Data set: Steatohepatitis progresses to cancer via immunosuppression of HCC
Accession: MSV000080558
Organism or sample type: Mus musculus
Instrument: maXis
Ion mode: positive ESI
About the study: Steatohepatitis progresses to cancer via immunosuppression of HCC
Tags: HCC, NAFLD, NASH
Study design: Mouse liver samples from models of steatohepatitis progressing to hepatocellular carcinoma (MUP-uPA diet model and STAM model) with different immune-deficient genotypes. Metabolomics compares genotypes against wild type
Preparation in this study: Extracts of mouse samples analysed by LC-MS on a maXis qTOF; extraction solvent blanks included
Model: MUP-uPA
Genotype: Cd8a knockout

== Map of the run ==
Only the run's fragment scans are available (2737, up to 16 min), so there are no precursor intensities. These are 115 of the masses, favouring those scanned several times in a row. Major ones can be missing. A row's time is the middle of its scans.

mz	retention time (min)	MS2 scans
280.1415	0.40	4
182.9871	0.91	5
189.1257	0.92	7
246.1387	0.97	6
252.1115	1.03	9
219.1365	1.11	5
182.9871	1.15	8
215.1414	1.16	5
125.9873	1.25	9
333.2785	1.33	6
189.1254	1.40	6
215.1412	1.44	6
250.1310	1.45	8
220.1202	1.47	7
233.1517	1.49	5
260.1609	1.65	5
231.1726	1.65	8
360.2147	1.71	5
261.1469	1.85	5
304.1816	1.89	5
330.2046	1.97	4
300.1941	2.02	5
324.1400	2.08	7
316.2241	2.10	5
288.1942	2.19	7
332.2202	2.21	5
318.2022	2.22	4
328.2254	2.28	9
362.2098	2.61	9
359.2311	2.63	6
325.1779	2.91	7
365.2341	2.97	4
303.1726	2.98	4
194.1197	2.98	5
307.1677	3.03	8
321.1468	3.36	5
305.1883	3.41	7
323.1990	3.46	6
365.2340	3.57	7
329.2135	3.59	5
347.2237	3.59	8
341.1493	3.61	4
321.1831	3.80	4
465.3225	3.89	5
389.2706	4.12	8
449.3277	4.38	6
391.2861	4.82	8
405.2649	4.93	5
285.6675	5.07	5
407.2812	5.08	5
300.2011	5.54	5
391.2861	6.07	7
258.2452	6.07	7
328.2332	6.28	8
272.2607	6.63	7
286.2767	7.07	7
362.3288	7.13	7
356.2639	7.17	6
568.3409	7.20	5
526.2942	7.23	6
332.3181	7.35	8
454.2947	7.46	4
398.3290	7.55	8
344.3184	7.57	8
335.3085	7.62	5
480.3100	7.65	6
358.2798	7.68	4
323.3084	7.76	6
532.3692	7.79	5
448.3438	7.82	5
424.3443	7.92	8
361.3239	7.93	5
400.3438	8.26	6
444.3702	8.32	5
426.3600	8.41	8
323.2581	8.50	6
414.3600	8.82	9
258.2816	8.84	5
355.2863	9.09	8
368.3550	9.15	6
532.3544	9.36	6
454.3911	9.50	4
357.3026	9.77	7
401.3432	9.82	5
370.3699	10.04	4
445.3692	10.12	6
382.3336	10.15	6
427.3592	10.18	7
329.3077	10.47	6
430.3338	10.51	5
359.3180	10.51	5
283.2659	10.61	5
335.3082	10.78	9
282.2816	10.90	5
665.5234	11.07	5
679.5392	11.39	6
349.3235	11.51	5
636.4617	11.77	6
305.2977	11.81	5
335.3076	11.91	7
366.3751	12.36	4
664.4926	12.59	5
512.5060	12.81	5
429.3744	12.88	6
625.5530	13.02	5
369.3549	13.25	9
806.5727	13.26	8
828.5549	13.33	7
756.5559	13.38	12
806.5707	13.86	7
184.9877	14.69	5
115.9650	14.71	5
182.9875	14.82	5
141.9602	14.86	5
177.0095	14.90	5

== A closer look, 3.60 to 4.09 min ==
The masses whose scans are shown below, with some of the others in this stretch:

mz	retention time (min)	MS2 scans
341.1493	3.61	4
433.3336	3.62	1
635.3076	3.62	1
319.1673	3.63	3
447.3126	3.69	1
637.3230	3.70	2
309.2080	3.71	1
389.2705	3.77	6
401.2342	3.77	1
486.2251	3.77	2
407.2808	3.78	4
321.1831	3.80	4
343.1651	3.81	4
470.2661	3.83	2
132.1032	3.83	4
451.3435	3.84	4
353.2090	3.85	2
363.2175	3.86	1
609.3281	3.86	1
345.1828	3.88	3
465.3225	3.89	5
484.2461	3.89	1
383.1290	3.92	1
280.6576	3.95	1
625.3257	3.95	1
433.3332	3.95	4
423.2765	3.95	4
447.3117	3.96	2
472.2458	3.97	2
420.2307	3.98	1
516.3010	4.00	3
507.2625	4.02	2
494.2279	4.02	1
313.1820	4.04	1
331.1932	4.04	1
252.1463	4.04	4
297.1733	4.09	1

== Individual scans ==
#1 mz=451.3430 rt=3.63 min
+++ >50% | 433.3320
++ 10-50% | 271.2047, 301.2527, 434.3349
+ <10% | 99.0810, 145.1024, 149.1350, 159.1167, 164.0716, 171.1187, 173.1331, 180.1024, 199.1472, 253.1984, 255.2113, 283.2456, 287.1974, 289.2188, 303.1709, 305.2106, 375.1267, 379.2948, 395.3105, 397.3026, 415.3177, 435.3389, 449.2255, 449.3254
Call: Ion formula probably C27H47O5+. Another ion of the same compound would help confirm this. Estimated probability 0.85.
Annotated peaks: m/z 145.1024 C11H13+ | m/z 289.2188 C19H29O2+ | m/z 301.2527 C21H33O+ | m/z 397.3026 C23H41O5+ (loss of C4H6) | m/z 433.3320 C27H45O4+ (loss of H2O)

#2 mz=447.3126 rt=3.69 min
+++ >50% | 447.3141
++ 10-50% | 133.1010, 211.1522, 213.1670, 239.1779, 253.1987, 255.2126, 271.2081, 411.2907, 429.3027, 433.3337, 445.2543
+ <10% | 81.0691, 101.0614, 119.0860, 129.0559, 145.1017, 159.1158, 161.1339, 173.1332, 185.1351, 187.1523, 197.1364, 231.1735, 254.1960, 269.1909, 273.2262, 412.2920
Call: Losses from the precursor: H2O to 429.3027, 2 H2O to 411.2907.

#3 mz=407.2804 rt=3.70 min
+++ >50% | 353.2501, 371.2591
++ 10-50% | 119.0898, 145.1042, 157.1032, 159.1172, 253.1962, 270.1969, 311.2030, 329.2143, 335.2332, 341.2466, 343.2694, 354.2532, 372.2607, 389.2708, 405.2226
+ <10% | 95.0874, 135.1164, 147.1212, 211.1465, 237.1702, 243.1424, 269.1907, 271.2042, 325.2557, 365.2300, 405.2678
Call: Ion formula C24H39O5+; adduct and structure open. Estimated probability 1.00.
Annotated peaks: m/z 95.0874 C7H11+ | m/z 135.1164 C10H15+ | m/z 157.1032 C12H13+ | m/z 159.1172 C12H15+ | m/z 237.1702 C11H25O5+ | m/z 311.2030 C21H27O2+ | m/z 325.2557 C23H33O+ | m/z 329.2143 C21H29O3+ | m/z 341.2466 C23H33O2+ | m/z 343.2694 C23H35O2+ (loss of CH2O2 + H2O) | m/z 353.2501 C24H33O2+ (loss of 3 H2O) | m/z 371.2591 C24H35O3+ (loss of 2 H2O) | m/z 389.2708 C24H37O4+ (loss of H2O)

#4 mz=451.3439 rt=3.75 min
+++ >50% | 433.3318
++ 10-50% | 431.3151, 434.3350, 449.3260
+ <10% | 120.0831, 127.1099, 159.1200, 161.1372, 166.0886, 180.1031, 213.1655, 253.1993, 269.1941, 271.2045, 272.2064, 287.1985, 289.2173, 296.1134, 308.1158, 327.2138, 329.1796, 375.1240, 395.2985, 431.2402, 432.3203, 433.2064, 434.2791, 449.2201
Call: Ion formula probably C27H47O5+. Estimated probability 0.80.
Annotated peaks: m/z 213.1655 C16H21+ | m/z 289.2173 C19H29O2+ | m/z 433.3318 C27H45O4+ (loss of H2O)

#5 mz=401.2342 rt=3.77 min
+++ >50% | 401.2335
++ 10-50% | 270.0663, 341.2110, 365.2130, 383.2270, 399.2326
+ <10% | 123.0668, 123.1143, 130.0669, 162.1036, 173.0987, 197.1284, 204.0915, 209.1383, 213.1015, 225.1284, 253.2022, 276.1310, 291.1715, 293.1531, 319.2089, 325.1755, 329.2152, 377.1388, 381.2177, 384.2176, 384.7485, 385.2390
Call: Ion formula probably C24H33O5+.

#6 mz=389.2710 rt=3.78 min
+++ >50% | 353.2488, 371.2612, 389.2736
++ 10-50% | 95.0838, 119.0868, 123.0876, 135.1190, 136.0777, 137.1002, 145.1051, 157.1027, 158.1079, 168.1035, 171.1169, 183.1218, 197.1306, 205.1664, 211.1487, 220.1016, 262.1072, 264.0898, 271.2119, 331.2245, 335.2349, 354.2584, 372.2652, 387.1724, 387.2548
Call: Ion formula C24H37O4+; adduct and structure open. Estimated probability 0.99.
Annotated peaks: m/z 119.0868 C9H11+ | m/z 135.1190 C10H15+ | m/z 157.1027 C12H13+ | m/z 171.1169 C13H15+ | m/z 211.1487 C16H19+ | m/z 353.2488 C24H33O2+ (loss of 2 H2O) | m/z 371.2612 C24H35O3+ (loss of H2O) | m/z 389.2736 precursor
Possible structures (probability): 3,12-Diketocholanic acid, CC(CCC(=O)O)C1CCC2C3CCC4CC(=O)CCC4(C)C3CC(=O)C12C as [M+H]+ (14%) | 7-Ketodeoxycholic acid, CC(CCC(=O)O)C1CCC2C3C(=O)CC4CC(O)CCC4(C)C3CC(O)C12C as [M+H-H2O]+ (4%) | CC(CCC(=O)O)C1CCC2C3C(O)C(O)C4CC(O)CCC4(C)C3CC(O)C12C as [M+H-2H2O]+ (3%) | other (79%)

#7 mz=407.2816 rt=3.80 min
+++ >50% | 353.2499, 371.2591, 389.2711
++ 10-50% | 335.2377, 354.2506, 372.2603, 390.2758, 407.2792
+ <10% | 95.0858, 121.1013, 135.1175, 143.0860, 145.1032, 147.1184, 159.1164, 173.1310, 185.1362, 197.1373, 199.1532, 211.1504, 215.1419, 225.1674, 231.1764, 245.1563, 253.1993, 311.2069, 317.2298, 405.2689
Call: Ion formula C24H39O5+; adduct and structure open. Estimated probability 1.00. Likely class: Steroids and steroid derivatives.
Annotated peaks: m/z 95.0858 C7H11+ | m/z 121.1013 C9H13+ | m/z 135.1175 C10H15+ | m/z 143.0860 C11H11+ | m/z 145.1032 C11H13+ | m/z 147.1184 C11H15+ | m/z 159.1164 C12H15+ | m/z 211.1504 C16H19+ | m/z 231.1764 C16H23O+ | m/z 245.1563 C16H21O2+ | m/z 317.2298 C24H29+ | m/z 335.2377 C24H31O+ | m/z 353.2499 C24H33O2+ (loss of 3 H2O) | m/z 371.2591 C24H35O3+ (loss of 2 H2O) | m/z 389.2711 C24H37O4+ (loss of H2O) | m/z 407.2792 precursor

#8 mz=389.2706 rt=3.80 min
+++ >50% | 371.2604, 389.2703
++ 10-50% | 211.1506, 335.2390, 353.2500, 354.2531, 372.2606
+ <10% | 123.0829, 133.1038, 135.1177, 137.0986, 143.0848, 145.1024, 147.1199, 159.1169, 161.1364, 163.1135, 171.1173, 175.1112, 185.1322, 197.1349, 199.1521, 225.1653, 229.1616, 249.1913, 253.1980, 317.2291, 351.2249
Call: Ion formula C24H37O4+; adduct and structure open. Estimated probability 1.00.
Annotated peaks: m/z 123.0829 C8H11O+ | m/z 133.1038 C10H13+ | m/z 135.1177 C10H15+ | m/z 137.0986 C9H13O+ | m/z 143.0848 C11H11+ | m/z 145.1024 C11H13+ | m/z 159.1169 C12H15+ | m/z 163.1135 C11H15O+ | m/z 171.1173 C13H15+ | m/z 175.1112 C12H15O+ | m/z 185.1322 C14H17+ | m/z 197.1349 C15H17+ | m/z 211.1506 C16H19+ | m/z 225.1653 C17H21+ | m/z 229.1616 C16H21O+ | m/z 253.1980 C19H25+ | m/z 317.2291 C24H29+ | m/z 335.2390 C24H31O+ (loss of 3 H2O) | m/z 353.2500 C24H33O2+ (loss of 2 H2O) | m/z 371.2604 C24H35O3+ (loss of H2O) | m/z 389.2703 precursor

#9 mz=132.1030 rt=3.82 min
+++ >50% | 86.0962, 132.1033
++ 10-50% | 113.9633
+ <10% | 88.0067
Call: Likely formula C6H13NO2 ([M+H]+, ion C6H14NO2+). Estimated probability 0.97.
Annotated peaks: m/z 86.0962 C5H12N+ (loss of CH2O2) | m/z 132.1033 precursor

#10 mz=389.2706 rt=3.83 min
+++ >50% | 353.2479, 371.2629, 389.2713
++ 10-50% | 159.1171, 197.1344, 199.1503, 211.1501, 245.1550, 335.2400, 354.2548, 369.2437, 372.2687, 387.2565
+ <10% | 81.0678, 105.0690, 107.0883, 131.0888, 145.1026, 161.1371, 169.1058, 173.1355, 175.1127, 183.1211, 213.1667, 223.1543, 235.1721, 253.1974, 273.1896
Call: Ion formula C24H37O4+; adduct and structure open. Estimated probability 1.00.
Annotated peaks: m/z 105.0690 C8H9+ | m/z 145.1026 C11H13+ | m/z 159.1171 C12H15+ | m/z 173.1355 C13H17+ | m/z 175.1127 C12H15O+ | m/z 197.1344 C15H17+ | m/z 199.1503 C15H19+ | m/z 211.1501 C16H19+ | m/z 213.1667 C16H21+ | m/z 235.1721 C15H23O2+ | m/z 245.1550 C16H21O2+ | m/z 253.1974 C19H25+ | m/z 273.1896 C18H25O2+ | m/z 335.2400 C24H31O+ (loss of 3 H2O) | m/z 353.2479 C24H33O2+ (loss of 2 H2O) | m/z 371.2629 C24H35O3+ (loss of H2O) | m/z 389.2713 precursor

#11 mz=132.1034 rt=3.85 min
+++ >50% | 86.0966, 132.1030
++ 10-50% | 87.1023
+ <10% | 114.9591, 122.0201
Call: Likely formula C6H13NO2 ([M+H]+, ion C6H14NO2+). Estimated probability 0.92.
Annotated peaks: m/z 86.0966 C5H12N+ (loss of CH2O2) | m/z 132.1030 precursor
Possible structures for C6H13NO2 [M+H]+ (probability): Leucine, CC(C)CC(N)C(=O)O (33%) | other (67%)

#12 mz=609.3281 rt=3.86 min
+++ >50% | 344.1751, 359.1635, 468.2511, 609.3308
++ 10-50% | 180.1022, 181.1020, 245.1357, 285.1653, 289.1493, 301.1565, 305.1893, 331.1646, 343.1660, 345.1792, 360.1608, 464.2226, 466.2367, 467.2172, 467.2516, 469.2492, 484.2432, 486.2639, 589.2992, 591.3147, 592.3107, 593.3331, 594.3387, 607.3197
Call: Likely formula C33H44N4O7 ([M+H]+, ion C33H45N4O7+). Estimated probability 0.90.
Annotated peaks: m/z 180.1022 C10H14NO2+ | m/z 181.1020 C14H13+ | m/z 245.1357 C19H17+ | m/z 289.1493 C18H17N4+ | m/z 467.2172 C26H31N2O6+ | m/z 468.2511 C26H34N3O5+ | m/z 484.2432 C26H34N3O6+ | m/z 592.3107 C33H42N3O7+ (loss of NH3) | m/z 609.3308 precursor
Possible structures for C33H44N4O7 [M+H]+ (probability): C=CC1=C(C)C(Cc2[nH]c(Cc3[nH]c(CC4NC(=O)C(C)C4CCO)c(C)c3CCC(=O)O)c(CCC(=O)O)c2C)NC1=O (15%) | C=CC1=C(C)C(C(O)C2NC(=Cc3[nH]c(CC4NC(=O)C(C)C4CC)c(C)c3CCC(=O)O)C(CCC(=O)O)=C2C)NC1=O (in silico) (3%) | other (82%)

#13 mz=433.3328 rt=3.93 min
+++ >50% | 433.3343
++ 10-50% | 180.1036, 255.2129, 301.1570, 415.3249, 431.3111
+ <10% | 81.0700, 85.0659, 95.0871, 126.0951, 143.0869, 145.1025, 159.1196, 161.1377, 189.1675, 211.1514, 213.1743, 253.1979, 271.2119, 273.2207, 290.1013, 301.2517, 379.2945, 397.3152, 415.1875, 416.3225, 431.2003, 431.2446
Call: Ion formula probably C27H45O4+.

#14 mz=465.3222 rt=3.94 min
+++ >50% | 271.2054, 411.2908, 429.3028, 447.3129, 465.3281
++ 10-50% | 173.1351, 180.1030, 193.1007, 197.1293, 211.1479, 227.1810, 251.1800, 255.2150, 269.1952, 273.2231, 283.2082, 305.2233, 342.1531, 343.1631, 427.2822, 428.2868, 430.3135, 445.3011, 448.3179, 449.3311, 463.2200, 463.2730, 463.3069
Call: Ion formula probably C27H45O6+.

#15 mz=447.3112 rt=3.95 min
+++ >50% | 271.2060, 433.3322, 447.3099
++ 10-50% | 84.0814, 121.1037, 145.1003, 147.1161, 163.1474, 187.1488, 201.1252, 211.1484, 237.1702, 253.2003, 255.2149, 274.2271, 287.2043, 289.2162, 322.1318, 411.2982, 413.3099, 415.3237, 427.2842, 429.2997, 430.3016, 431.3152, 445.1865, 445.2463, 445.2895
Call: Losses from the precursor: H2O to 429.2997. Low-mass fragments fit 121.1037 C9H13+, 84.0814 C5H10N+.

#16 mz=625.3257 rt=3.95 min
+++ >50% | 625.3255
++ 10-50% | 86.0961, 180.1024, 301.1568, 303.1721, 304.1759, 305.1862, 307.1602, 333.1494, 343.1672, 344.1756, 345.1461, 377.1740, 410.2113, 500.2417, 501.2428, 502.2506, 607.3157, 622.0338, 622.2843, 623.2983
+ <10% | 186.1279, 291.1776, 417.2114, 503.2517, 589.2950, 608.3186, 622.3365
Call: Losses from the precursor: H2O to 607.3157. Low-mass fragments fit 86.0961 C5H12N+. Commonly read as 86.0961 (leucine or isoleucine immonium), though other structures fit. Formula candidates: C33H45N4O8+, score 0.13.

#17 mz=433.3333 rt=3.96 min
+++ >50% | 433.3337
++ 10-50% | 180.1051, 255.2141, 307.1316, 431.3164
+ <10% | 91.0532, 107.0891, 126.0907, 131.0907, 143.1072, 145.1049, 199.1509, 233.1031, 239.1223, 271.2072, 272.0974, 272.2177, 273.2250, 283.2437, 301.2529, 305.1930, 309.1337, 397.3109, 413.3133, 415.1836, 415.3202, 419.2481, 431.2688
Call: Ion formula probably C27H45O4+.

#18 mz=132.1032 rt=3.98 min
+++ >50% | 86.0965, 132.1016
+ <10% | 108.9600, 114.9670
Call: Likely formula C6H13NO2 ([M+H]+, ion C6H14NO2+). Estimated probability 0.91.
Annotated peaks: m/z 86.0965 C5H12N+ (loss of CH2O2) | m/z 132.1016 precursor

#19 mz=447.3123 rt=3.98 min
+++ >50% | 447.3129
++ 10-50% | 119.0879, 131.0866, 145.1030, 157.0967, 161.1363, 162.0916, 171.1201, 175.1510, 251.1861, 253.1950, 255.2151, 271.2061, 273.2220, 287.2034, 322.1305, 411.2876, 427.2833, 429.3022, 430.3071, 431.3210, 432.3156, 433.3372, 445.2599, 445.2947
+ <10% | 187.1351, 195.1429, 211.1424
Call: Ion formula probably C27H43O5+. Estimated probability 0.83.
Annotated peaks: m/z 119.0879 C9H11+ | m/z 131.0866 C10H11+ | m/z 145.1030 C11H13+ | m/z 171.1201 C13H15+ | m/z 175.1510 C13H19+ | m/z 187.1351 C10H19O3+ | m/z 251.1861 C12H27O5+ | m/z 253.1950 C19H25+ | m/z 255.2151 C19H27+ | m/z 271.2061 C19H27O+ | m/z 273.2220 C19H29O+ | m/z 287.2034 C19H27O2+ | m/z 429.3022 C27H41O4+ (loss of H2O) | m/z 447.3129 precursor
Possible structures for C27H42O5 [M+H]+ (probability): CC1COC2(OC3CC4C5CCC6CC(O)CCC6(C)C5CC(O)C4(C)C3C2C)C(=O)C1 (19%) | CC1CCC2(OC1)OC1CC3C4CCC5CC(=O)C(O)CC5(C)C4CC(O)C3(C)C1C2C (11%) | CC1CCC2(OC1)OC1CC3C4CCC5C(O)C(=O)CCC5(C)C4CC(O)C3(C)C1C2C (9%) | other (61%)

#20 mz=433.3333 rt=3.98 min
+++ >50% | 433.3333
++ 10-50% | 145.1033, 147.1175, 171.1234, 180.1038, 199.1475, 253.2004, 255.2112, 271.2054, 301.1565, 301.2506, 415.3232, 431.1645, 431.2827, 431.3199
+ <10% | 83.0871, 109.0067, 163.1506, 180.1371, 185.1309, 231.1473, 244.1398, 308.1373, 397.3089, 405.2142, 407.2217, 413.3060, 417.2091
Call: Ion formula probably C27H45O4+.

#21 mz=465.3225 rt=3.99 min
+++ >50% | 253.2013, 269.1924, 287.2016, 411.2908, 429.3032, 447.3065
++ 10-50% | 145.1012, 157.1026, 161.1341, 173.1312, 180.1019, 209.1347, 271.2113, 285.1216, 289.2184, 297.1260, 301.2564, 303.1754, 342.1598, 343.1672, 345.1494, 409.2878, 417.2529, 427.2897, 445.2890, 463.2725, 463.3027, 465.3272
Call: Losses from the precursor: 2 H2O to 429.3032, 3 H2O to 411.2908.

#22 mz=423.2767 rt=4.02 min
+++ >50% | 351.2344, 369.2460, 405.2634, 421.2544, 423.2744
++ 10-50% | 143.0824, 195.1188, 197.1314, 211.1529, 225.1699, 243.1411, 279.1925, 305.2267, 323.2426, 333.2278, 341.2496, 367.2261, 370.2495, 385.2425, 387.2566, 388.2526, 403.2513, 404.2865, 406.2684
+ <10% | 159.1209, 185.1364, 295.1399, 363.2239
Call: Likely formula C24H38O6 ([M+H]+, ion C24H39O6+). Estimated probability 0.94.
Annotated peaks: m/z 195.1188 C15H15+ | m/z 305.2267 C23H29+ | m/z 341.2496 C23H33O2+ | m/z 351.2344 C24H31O2+ | m/z 369.2460 C24H33O3+ (loss of 3 H2O) | m/z 387.2566 C24H35O4+ (loss of 2 H2O) | m/z 405.2634 C24H37O5+ (loss of H2O) | m/z 423.2744 precursor
Possible structures for C24H38O6 [M+H]+ (probability): CC(CCC(=O)O)C1CCC2C3C(O)CC4CC(O)CCC4(C)C3C(=O)C(O)C12C (20%) | CC(CCC(=O)O)C1CCC2C3C(O)CC4CC(O)CCC4(C)C3(O)CC(=O)C12C (8%) | CC(CCC(=O)O)C1CCC2C3C(=O)C(O)C4CC(O)CCC4(C)C3CC(O)C12C (7%) | other (65%)

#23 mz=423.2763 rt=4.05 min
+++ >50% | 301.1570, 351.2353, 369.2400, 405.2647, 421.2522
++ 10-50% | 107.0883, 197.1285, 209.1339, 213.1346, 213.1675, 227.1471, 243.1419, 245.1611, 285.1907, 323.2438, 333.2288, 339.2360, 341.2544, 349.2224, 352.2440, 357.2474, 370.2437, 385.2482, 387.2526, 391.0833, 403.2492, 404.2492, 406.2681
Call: Ion formula C24H39O6+; adduct and structure open.

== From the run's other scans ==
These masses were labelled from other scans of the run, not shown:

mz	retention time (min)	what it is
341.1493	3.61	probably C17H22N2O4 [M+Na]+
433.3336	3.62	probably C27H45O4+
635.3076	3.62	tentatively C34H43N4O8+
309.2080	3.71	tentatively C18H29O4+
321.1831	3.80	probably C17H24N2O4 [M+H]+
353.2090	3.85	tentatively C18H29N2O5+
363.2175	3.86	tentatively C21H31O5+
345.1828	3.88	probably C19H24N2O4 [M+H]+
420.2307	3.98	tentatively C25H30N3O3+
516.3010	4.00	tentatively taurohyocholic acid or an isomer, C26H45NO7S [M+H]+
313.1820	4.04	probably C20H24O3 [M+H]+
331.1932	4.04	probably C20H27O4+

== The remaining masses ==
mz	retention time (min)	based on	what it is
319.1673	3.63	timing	probably [M+H]+ of the molecule that gives 341.1493 (C17H22N2O4)
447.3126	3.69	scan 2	unknown
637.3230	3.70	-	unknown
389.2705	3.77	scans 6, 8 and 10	C24H37O4+
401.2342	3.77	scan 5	tentatively C24H33O5+
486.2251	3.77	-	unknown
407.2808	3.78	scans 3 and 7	C24H39O5+
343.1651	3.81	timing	probably [M+Na]+ of the molecule that gives 321.1831 (C17H24N2O4)
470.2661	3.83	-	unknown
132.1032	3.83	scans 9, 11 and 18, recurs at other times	probably C6H13NO2 [M+H]+ (perhaps background, or a peak's tail)
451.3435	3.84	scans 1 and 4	tentatively C27H47O5+
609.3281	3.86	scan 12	probably C33H44N4O7 [M+H]+
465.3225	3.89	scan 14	tentatively C27H45O6+
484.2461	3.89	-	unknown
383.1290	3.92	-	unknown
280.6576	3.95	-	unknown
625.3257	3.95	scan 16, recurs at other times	unknown (perhaps background, or a peak's tail)
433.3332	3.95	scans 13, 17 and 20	tentatively C27H45O4+
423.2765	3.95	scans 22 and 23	probably C24H38O6 [M+H]+
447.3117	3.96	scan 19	tentatively C27H43O5+
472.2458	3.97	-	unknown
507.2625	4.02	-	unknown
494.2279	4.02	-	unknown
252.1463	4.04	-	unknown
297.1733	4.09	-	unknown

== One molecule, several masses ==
- At 3.61 min, 2 masses probably come from one molecule, C17H22N2O4: 341.1493 [M+Na]+ and 319.1673 [M+H]+.
- At 3.80 min, 2 masses probably come from one molecule, C17H24N2O4: 321.1831 [M+H]+ and 343.1651 [M+Na]+.